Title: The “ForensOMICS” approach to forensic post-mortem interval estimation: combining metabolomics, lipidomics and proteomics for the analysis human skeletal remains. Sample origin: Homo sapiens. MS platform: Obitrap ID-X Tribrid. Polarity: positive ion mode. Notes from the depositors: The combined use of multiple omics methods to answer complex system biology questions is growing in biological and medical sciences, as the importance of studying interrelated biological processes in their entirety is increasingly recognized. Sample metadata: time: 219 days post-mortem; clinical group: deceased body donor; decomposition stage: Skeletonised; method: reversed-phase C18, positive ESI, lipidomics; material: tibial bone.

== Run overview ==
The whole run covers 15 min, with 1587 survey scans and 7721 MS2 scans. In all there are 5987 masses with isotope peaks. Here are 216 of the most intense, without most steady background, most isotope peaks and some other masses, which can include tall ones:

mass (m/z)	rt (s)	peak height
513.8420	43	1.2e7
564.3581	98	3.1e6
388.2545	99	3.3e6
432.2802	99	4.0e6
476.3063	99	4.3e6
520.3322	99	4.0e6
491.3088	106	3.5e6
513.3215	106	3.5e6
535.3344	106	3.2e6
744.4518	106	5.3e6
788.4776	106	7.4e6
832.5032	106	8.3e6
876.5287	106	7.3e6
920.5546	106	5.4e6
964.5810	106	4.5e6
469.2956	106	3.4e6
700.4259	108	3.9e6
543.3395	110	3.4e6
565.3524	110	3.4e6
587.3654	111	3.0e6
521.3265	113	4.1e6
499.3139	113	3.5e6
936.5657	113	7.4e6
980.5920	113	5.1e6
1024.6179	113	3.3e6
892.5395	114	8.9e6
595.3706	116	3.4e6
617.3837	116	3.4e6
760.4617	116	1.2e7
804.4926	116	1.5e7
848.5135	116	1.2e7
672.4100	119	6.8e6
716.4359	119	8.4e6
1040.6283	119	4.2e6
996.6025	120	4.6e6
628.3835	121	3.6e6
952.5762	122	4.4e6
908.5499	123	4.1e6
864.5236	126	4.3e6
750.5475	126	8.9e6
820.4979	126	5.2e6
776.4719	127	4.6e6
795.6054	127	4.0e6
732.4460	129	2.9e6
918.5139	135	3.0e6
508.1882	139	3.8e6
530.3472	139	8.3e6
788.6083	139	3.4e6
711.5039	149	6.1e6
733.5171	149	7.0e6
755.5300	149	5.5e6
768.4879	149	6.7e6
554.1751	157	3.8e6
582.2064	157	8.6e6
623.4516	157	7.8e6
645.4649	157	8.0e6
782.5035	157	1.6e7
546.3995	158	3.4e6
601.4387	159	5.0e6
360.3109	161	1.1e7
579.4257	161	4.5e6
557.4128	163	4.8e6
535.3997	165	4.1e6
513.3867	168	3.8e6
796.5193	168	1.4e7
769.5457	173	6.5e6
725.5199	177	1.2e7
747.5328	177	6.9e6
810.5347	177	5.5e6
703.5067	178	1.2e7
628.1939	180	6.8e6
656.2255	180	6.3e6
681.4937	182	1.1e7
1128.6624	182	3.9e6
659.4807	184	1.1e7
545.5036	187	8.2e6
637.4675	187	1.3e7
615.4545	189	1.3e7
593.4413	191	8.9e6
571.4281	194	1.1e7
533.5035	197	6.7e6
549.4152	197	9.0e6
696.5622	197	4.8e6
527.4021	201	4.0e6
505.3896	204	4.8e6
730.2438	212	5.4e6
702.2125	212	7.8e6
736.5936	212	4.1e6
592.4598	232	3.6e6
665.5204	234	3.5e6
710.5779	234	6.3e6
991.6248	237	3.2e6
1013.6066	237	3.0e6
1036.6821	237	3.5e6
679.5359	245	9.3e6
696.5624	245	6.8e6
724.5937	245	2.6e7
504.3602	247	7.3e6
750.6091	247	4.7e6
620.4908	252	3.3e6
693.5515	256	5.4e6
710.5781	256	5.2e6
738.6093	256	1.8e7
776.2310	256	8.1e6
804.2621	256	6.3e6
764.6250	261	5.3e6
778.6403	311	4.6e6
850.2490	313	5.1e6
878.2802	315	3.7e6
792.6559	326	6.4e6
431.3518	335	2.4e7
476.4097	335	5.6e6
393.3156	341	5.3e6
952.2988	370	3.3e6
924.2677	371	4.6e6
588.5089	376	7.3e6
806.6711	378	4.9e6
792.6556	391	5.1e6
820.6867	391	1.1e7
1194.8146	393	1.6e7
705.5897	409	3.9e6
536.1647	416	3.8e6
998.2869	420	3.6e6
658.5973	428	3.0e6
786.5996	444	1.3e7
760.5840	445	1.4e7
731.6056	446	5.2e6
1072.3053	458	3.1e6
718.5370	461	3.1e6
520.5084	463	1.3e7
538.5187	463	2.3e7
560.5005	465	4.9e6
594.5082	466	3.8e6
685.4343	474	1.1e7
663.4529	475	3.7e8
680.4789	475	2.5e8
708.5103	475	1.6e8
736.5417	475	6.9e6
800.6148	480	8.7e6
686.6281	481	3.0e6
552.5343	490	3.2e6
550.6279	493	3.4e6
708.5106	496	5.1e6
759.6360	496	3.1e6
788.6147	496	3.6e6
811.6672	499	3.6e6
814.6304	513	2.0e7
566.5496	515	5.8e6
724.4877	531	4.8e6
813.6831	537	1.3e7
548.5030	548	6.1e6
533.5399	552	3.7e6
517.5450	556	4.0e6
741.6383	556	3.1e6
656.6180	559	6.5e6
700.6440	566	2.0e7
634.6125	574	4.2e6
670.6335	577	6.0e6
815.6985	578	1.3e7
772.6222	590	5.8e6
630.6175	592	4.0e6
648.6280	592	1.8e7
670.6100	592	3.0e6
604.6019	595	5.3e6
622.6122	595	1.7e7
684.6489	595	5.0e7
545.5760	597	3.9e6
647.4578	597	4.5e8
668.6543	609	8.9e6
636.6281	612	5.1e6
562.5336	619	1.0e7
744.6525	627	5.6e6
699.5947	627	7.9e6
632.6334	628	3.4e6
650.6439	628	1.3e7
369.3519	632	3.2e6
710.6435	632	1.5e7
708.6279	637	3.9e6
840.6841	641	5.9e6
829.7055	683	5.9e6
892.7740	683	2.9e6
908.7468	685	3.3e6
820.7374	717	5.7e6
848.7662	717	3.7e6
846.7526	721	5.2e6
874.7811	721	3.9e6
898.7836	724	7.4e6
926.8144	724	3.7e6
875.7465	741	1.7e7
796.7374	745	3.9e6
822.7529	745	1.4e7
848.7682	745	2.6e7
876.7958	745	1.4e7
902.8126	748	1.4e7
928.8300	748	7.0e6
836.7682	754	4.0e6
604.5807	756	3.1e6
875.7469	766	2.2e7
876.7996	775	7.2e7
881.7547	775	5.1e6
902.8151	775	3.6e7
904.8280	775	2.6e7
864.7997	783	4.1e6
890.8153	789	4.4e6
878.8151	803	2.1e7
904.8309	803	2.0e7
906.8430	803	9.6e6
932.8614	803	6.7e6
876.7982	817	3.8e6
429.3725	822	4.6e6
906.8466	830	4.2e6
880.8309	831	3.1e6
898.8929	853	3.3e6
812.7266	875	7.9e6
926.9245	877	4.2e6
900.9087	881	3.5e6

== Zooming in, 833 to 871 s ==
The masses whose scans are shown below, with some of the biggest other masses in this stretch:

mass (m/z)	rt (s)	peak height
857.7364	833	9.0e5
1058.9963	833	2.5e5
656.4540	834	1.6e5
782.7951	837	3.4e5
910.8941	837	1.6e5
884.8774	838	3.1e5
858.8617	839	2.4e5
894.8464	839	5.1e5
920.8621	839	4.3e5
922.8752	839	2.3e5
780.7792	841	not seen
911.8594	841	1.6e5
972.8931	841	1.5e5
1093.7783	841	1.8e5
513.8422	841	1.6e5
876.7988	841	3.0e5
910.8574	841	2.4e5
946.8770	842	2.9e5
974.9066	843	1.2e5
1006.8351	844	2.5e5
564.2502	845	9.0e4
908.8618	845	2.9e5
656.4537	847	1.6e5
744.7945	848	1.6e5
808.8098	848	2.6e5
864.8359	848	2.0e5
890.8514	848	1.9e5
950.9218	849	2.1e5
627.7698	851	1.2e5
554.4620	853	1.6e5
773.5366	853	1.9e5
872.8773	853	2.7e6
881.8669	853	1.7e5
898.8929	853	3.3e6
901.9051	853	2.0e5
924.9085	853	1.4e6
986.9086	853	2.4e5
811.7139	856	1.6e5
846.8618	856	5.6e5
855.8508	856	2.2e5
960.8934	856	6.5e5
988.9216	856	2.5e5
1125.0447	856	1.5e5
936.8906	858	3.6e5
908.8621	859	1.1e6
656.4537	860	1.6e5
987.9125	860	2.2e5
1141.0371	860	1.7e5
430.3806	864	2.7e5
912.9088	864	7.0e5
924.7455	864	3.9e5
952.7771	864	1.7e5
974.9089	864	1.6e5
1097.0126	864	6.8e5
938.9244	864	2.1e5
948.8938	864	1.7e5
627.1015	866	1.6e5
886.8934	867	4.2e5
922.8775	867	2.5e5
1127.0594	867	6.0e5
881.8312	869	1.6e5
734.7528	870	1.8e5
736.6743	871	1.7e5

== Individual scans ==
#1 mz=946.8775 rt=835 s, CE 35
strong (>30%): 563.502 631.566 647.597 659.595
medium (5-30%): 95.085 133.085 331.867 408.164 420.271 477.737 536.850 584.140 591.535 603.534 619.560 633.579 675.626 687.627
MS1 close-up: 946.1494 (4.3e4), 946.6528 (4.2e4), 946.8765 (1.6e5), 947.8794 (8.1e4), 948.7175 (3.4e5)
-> Level 3: TG 57:2 | C60H112O6 | [M+NH4]+. Only the total of carbons and double bonds is known.
Peak formulas, by exact mass:
95.085 C7H11+
563.502 C36H67O4+
603.534 C39H71O4+
631.566 C41H75O4+
633.579 C41H77O4+
647.597 C42H79O4+
659.595 C43H79O4+
675.626 C44H83O4+
687.627 C45H83O4+

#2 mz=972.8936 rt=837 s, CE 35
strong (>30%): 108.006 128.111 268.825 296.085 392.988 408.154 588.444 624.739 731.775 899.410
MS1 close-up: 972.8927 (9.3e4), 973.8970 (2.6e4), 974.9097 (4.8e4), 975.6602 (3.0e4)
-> Tentative composition C62H118NO6+. Much of the strong signal is not assigned to this ion.

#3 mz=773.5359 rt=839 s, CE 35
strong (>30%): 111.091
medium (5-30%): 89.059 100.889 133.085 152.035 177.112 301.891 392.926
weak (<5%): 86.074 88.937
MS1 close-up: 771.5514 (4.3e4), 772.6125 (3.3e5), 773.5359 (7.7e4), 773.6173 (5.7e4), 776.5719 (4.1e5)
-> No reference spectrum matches. No confident formula. Low-mass fragments fit 111.091 C6H11N2+, 89.059 C4H9O2+.

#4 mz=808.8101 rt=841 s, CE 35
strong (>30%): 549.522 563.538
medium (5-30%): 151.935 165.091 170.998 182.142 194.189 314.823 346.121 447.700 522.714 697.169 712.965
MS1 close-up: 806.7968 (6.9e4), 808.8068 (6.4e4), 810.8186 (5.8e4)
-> Tentative composition C52H106NO4+. A better scan would help confirm this. Much of the strong signal is not assigned to this ion.

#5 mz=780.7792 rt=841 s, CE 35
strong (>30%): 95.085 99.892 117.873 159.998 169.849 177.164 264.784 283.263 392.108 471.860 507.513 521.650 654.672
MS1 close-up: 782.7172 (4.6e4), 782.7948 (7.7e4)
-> Tentative composition C50H102NO4+.

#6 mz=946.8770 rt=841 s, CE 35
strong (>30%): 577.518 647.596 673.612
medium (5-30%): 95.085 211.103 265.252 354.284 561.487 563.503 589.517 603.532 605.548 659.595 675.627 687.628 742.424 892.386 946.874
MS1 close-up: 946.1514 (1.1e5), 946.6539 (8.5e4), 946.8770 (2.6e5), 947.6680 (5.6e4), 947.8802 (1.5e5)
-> [M+NH4]+ of TG 57:2, C60H112O6 (rule-based lipid annotation).
Peak formulas, by exact mass:
95.085 C7H11+
265.252 C18H33O+
561.487 C36H65O4+
563.503 C36H67O4+
577.518 C37H69O4+
589.517 C38H69O4+
603.532 C39H71O4+
605.548 C39H73O4+
647.596 C42H79O4+
659.595 C43H79O4+
673.612 C44H81O4+
675.627 C44H83O4+
687.628 C45H83O4+
946.874 C60H116NO6+ (precursor)

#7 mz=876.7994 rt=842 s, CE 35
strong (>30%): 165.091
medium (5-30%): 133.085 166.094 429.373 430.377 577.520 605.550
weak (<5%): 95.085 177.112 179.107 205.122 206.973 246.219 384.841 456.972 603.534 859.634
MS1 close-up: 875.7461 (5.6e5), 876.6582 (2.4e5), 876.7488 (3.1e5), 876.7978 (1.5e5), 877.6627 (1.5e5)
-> C55H106NO6+; most likely C55H102O6 as [M+NH4]+. No structure assigned. Likely class: Glycerolipids. A better scan would help confirm this. The spectrum may be mixed.
Peak formulas, by exact mass:
165.091 C10H13O2+
179.107 C11H15O2+
429.373 C29H49O2+
605.550 C39H73O4+

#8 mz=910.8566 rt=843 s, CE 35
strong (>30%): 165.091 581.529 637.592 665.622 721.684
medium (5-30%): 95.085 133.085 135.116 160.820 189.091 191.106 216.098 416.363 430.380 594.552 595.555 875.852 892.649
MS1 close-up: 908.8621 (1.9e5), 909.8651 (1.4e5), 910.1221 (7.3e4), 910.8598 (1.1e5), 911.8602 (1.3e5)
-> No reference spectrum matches. No confident formula. Low-mass fragments fit 135.116 C10H15+, 95.085 C7H11+.

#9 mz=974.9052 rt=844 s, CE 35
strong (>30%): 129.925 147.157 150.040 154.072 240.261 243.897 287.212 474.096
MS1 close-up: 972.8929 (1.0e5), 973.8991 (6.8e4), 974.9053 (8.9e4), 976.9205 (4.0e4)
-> Tentative composition C62H120NO6+. A better scan would help confirm this. Much of the strong signal is not assigned to this ion.

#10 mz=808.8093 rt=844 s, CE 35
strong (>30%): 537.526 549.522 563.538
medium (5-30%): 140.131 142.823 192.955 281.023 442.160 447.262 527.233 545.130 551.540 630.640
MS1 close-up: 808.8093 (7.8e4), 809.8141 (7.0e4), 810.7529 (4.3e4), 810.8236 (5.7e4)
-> Tentative composition C52H106NO4+. A better scan would help confirm this. Much of the strong signal is not assigned to this ion.

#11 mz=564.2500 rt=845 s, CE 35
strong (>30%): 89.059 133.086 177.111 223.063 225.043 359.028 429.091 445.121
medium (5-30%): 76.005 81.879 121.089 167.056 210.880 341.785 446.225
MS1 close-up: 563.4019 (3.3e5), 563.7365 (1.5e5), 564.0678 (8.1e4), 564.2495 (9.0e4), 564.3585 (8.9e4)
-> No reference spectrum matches. No confident formula. Low-mass fragments fit 89.059 C4H9O2+. Commonly read as 89.059 (polyethylene glycol unit), though other structures fit. The spectrum may be mixed.

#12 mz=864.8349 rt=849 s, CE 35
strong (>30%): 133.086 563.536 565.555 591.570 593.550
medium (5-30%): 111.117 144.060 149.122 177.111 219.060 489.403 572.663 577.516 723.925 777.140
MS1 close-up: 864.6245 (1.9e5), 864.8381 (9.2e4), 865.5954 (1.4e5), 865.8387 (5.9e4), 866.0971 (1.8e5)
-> Tentative composition C55H110NO5+.
Peak formulas, by exact mass:
111.117 C8H15+
563.536 C37H71O3+
565.555 C37H73O3+
591.570 C39H75O3+
593.550 C38H73O4+

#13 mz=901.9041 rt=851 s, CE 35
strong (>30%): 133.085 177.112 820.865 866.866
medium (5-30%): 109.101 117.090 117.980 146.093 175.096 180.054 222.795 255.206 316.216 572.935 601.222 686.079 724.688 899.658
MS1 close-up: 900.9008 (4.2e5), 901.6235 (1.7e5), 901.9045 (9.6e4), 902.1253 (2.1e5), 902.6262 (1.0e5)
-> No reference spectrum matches. No confident formula. Losses from the precursor: H2O + NH3 to 866.866. Low-mass fragments fit 117.090 C6H13O2+, 109.101 C8H13+. The spectrum may be mixed.

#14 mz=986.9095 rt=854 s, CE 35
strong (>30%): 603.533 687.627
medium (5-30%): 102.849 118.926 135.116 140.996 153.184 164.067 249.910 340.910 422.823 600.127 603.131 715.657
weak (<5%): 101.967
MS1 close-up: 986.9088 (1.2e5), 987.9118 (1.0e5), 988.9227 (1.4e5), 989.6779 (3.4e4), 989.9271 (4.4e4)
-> Lipid: TG 60:3 (C63H116O6, [M+NH4]+).
Peak formulas, by exact mass:
135.116 C10H15+
603.533 C39H71O4+
687.627 C45H83O4+
715.657 C47H87O4+

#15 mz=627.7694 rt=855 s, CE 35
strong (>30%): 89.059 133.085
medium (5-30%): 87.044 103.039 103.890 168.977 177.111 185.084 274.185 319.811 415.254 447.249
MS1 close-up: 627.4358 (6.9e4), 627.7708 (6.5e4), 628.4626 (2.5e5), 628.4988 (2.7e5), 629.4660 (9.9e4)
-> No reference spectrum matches. No confident formula. Low-mass fragments fit 103.039 C4H7O3+, 89.059 C4H9O2+, 87.044 C4H7O2+. Commonly read as 89.059 (polyethylene glycol unit), though other structures fit. The spectrum may be mixed.

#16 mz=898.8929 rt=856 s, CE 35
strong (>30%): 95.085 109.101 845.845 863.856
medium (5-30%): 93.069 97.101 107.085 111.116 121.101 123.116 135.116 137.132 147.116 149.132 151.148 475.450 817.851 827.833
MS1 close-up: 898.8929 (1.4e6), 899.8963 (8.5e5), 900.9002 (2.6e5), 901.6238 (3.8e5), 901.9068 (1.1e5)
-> C60H116NO3+; most likely C60H112O3 as [M+NH4]+. No structure assigned.
Peak formulas, by exact mass:
93.069 C7H9+
95.085 C7H11+
97.101 C7H13+
107.085 C8H11+
109.101 C8H13+
111.116 C8H15+
121.101 C9H13+
123.116 C9H15+
135.116 C10H15+
137.132 C10H17+
147.116 C11H15+
149.132 C11H17+
151.148 C11H19+
475.450 C32H59O2+
817.851 C59H109+
827.833 C60H107+
845.845 C60H109O+ (2 H2O + NH3 lost)
863.856 C60H111O2+ (H2O + NH3 lost)

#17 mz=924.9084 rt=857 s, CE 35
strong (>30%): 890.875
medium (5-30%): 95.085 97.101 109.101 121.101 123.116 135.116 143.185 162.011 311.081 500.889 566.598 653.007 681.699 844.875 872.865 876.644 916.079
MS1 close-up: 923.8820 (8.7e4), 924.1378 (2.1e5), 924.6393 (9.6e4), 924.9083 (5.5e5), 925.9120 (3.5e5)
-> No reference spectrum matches. No confident formula. Low-mass fragments fit 135.116 C10H15+, 123.116 C9H15+, 121.101 C9H13+, 109.101 C8H13+, 97.101 C7H13+, 95.085 C7H11+.

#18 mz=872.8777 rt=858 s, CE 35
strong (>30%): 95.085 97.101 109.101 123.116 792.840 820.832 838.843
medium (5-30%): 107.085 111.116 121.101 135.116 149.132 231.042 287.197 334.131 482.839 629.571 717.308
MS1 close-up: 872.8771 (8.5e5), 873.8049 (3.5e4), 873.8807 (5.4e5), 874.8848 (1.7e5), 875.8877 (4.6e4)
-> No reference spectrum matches. No confident formula. Low-mass fragments fit 149.132 C11H17+, 135.116 C10H15+, 123.116 C9H15+, 121.101 C9H13+, 111.116 C8H15+, 109.101 C8H13+, 107.085 C8H11+, 97.101 C7H13+, 95.085 C7H11+.

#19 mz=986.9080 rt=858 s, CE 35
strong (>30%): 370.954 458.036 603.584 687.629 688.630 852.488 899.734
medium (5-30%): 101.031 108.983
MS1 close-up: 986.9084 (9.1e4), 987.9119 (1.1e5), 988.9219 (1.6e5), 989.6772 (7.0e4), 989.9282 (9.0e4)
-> Tentative composition C63H120NO6+.

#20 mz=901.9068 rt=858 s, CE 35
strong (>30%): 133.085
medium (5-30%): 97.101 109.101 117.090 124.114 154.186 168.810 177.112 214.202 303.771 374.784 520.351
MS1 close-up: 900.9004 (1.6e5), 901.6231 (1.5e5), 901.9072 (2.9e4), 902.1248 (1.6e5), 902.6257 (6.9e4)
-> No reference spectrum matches. No confident formula. Low-mass fragments fit 117.090 C6H13O2+, 109.101 C8H13+, 97.101 C7H13+. The spectrum may be mixed.

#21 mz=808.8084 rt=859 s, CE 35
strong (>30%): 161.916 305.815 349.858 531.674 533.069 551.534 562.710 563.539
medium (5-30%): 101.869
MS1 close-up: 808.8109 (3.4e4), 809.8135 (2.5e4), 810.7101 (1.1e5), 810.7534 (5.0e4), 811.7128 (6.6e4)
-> Tentative composition C52H106NO4+. A better scan would help confirm this. Much of the strong signal is not assigned to this ion.

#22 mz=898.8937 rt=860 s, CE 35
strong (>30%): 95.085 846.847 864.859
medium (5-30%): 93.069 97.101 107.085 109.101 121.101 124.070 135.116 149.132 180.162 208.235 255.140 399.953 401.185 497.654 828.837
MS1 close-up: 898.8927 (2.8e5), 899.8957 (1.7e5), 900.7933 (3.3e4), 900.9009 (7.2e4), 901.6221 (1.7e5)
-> Ion formula C60H116NO3+; adduct and structure open. A better scan would help confirm this.

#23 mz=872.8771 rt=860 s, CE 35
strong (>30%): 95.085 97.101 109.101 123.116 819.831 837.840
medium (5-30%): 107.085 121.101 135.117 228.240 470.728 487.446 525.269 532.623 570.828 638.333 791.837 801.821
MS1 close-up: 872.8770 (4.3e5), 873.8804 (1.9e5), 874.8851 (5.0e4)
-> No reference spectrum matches. No confident formula. Losses from the precursor: H2O + NH3 to 837.840. Low-mass fragments fit 135.117 C10H15+, 123.116 C9H15+, 121.101 C9H13+, 109.101 C8H13+, 107.085 C8H11+, 97.101 C7H13+, 95.085 C7H11+.

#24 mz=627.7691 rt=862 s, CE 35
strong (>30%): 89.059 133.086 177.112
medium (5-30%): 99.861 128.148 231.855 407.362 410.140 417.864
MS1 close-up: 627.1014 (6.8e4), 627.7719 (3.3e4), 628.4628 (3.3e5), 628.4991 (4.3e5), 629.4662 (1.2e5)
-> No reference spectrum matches. No confident formula. Low-mass fragments fit 89.059 C4H9O2+. Commonly read as 89.059 (polyethylene glycol unit), though other structures fit. The spectrum may be mixed.

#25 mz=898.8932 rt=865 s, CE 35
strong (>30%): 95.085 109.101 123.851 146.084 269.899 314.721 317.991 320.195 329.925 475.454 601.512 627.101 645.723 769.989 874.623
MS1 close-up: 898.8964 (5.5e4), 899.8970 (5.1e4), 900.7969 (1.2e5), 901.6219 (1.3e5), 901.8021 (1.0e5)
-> Ion formula C60H116NO3+; adduct and structure open. A better scan would help confirm this. Much of the strong signal is not assigned to this ion.

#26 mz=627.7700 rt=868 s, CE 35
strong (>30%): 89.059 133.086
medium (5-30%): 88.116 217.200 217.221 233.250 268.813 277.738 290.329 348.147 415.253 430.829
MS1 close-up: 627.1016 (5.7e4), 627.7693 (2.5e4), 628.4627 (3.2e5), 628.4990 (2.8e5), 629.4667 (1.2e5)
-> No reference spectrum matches. No confident formula. Low-mass fragments fit 89.059 C4H9O2+. Commonly read as 89.059 (polyethylene glycol unit), though other structures fit. The spectrum may be mixed.

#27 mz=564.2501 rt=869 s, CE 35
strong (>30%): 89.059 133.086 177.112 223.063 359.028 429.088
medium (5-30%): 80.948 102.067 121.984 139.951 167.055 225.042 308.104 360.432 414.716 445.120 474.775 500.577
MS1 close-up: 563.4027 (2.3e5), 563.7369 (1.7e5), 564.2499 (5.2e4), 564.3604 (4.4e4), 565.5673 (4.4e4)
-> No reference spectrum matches. No confident formula. Low-mass fragments fit 89.059 C4H9O2+. Commonly read as 89.059 (polyethylene glycol unit), though other structures fit. The spectrum may be mixed.

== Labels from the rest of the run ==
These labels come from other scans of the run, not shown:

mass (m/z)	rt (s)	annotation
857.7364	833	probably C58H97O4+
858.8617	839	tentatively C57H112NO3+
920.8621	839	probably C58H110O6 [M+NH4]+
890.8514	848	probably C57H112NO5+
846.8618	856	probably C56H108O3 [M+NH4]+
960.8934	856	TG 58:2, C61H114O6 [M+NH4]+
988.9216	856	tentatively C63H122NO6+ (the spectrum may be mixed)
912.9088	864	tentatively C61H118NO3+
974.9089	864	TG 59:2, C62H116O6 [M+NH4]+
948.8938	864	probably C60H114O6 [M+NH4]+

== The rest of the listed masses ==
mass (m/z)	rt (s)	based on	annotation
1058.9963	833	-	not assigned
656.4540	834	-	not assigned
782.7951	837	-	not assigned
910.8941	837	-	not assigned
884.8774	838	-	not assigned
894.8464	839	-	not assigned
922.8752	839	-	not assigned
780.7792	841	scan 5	tentatively C50H102NO4+ (not in the survey scan, so doubtful)
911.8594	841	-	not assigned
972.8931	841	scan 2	tentatively C62H118NO6+ (the spectrum may be mixed)
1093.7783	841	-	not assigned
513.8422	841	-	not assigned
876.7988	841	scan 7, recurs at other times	probably C55H102O6 [M+NH4]+ (the spectrum may be mixed) (perhaps background, or a peak's tail)
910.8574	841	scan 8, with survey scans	probably an isotope peak of 908.8618
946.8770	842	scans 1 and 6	TG 57:2, C60H112O6 [M+NH4]+
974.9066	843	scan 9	tentatively C62H120NO6+ (the spectrum may be mixed)
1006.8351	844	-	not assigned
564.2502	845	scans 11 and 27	not assigned
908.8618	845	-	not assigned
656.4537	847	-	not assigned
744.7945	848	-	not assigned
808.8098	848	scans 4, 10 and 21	tentatively C52H106NO4+ (the spectrum may be mixed)
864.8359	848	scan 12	tentatively C55H110NO5+
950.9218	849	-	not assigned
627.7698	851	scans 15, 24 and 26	not assigned
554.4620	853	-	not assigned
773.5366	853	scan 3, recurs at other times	not assigned (perhaps background, or a peak's tail)
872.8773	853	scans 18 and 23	not assigned
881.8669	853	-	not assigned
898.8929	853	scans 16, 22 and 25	probably C60H112O3 [M+NH4]+
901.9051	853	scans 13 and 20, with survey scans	probably an isotope peak of 898.8929
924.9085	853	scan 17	not assigned
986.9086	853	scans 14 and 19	TG 60:3, C63H116O6 [M+NH4]+
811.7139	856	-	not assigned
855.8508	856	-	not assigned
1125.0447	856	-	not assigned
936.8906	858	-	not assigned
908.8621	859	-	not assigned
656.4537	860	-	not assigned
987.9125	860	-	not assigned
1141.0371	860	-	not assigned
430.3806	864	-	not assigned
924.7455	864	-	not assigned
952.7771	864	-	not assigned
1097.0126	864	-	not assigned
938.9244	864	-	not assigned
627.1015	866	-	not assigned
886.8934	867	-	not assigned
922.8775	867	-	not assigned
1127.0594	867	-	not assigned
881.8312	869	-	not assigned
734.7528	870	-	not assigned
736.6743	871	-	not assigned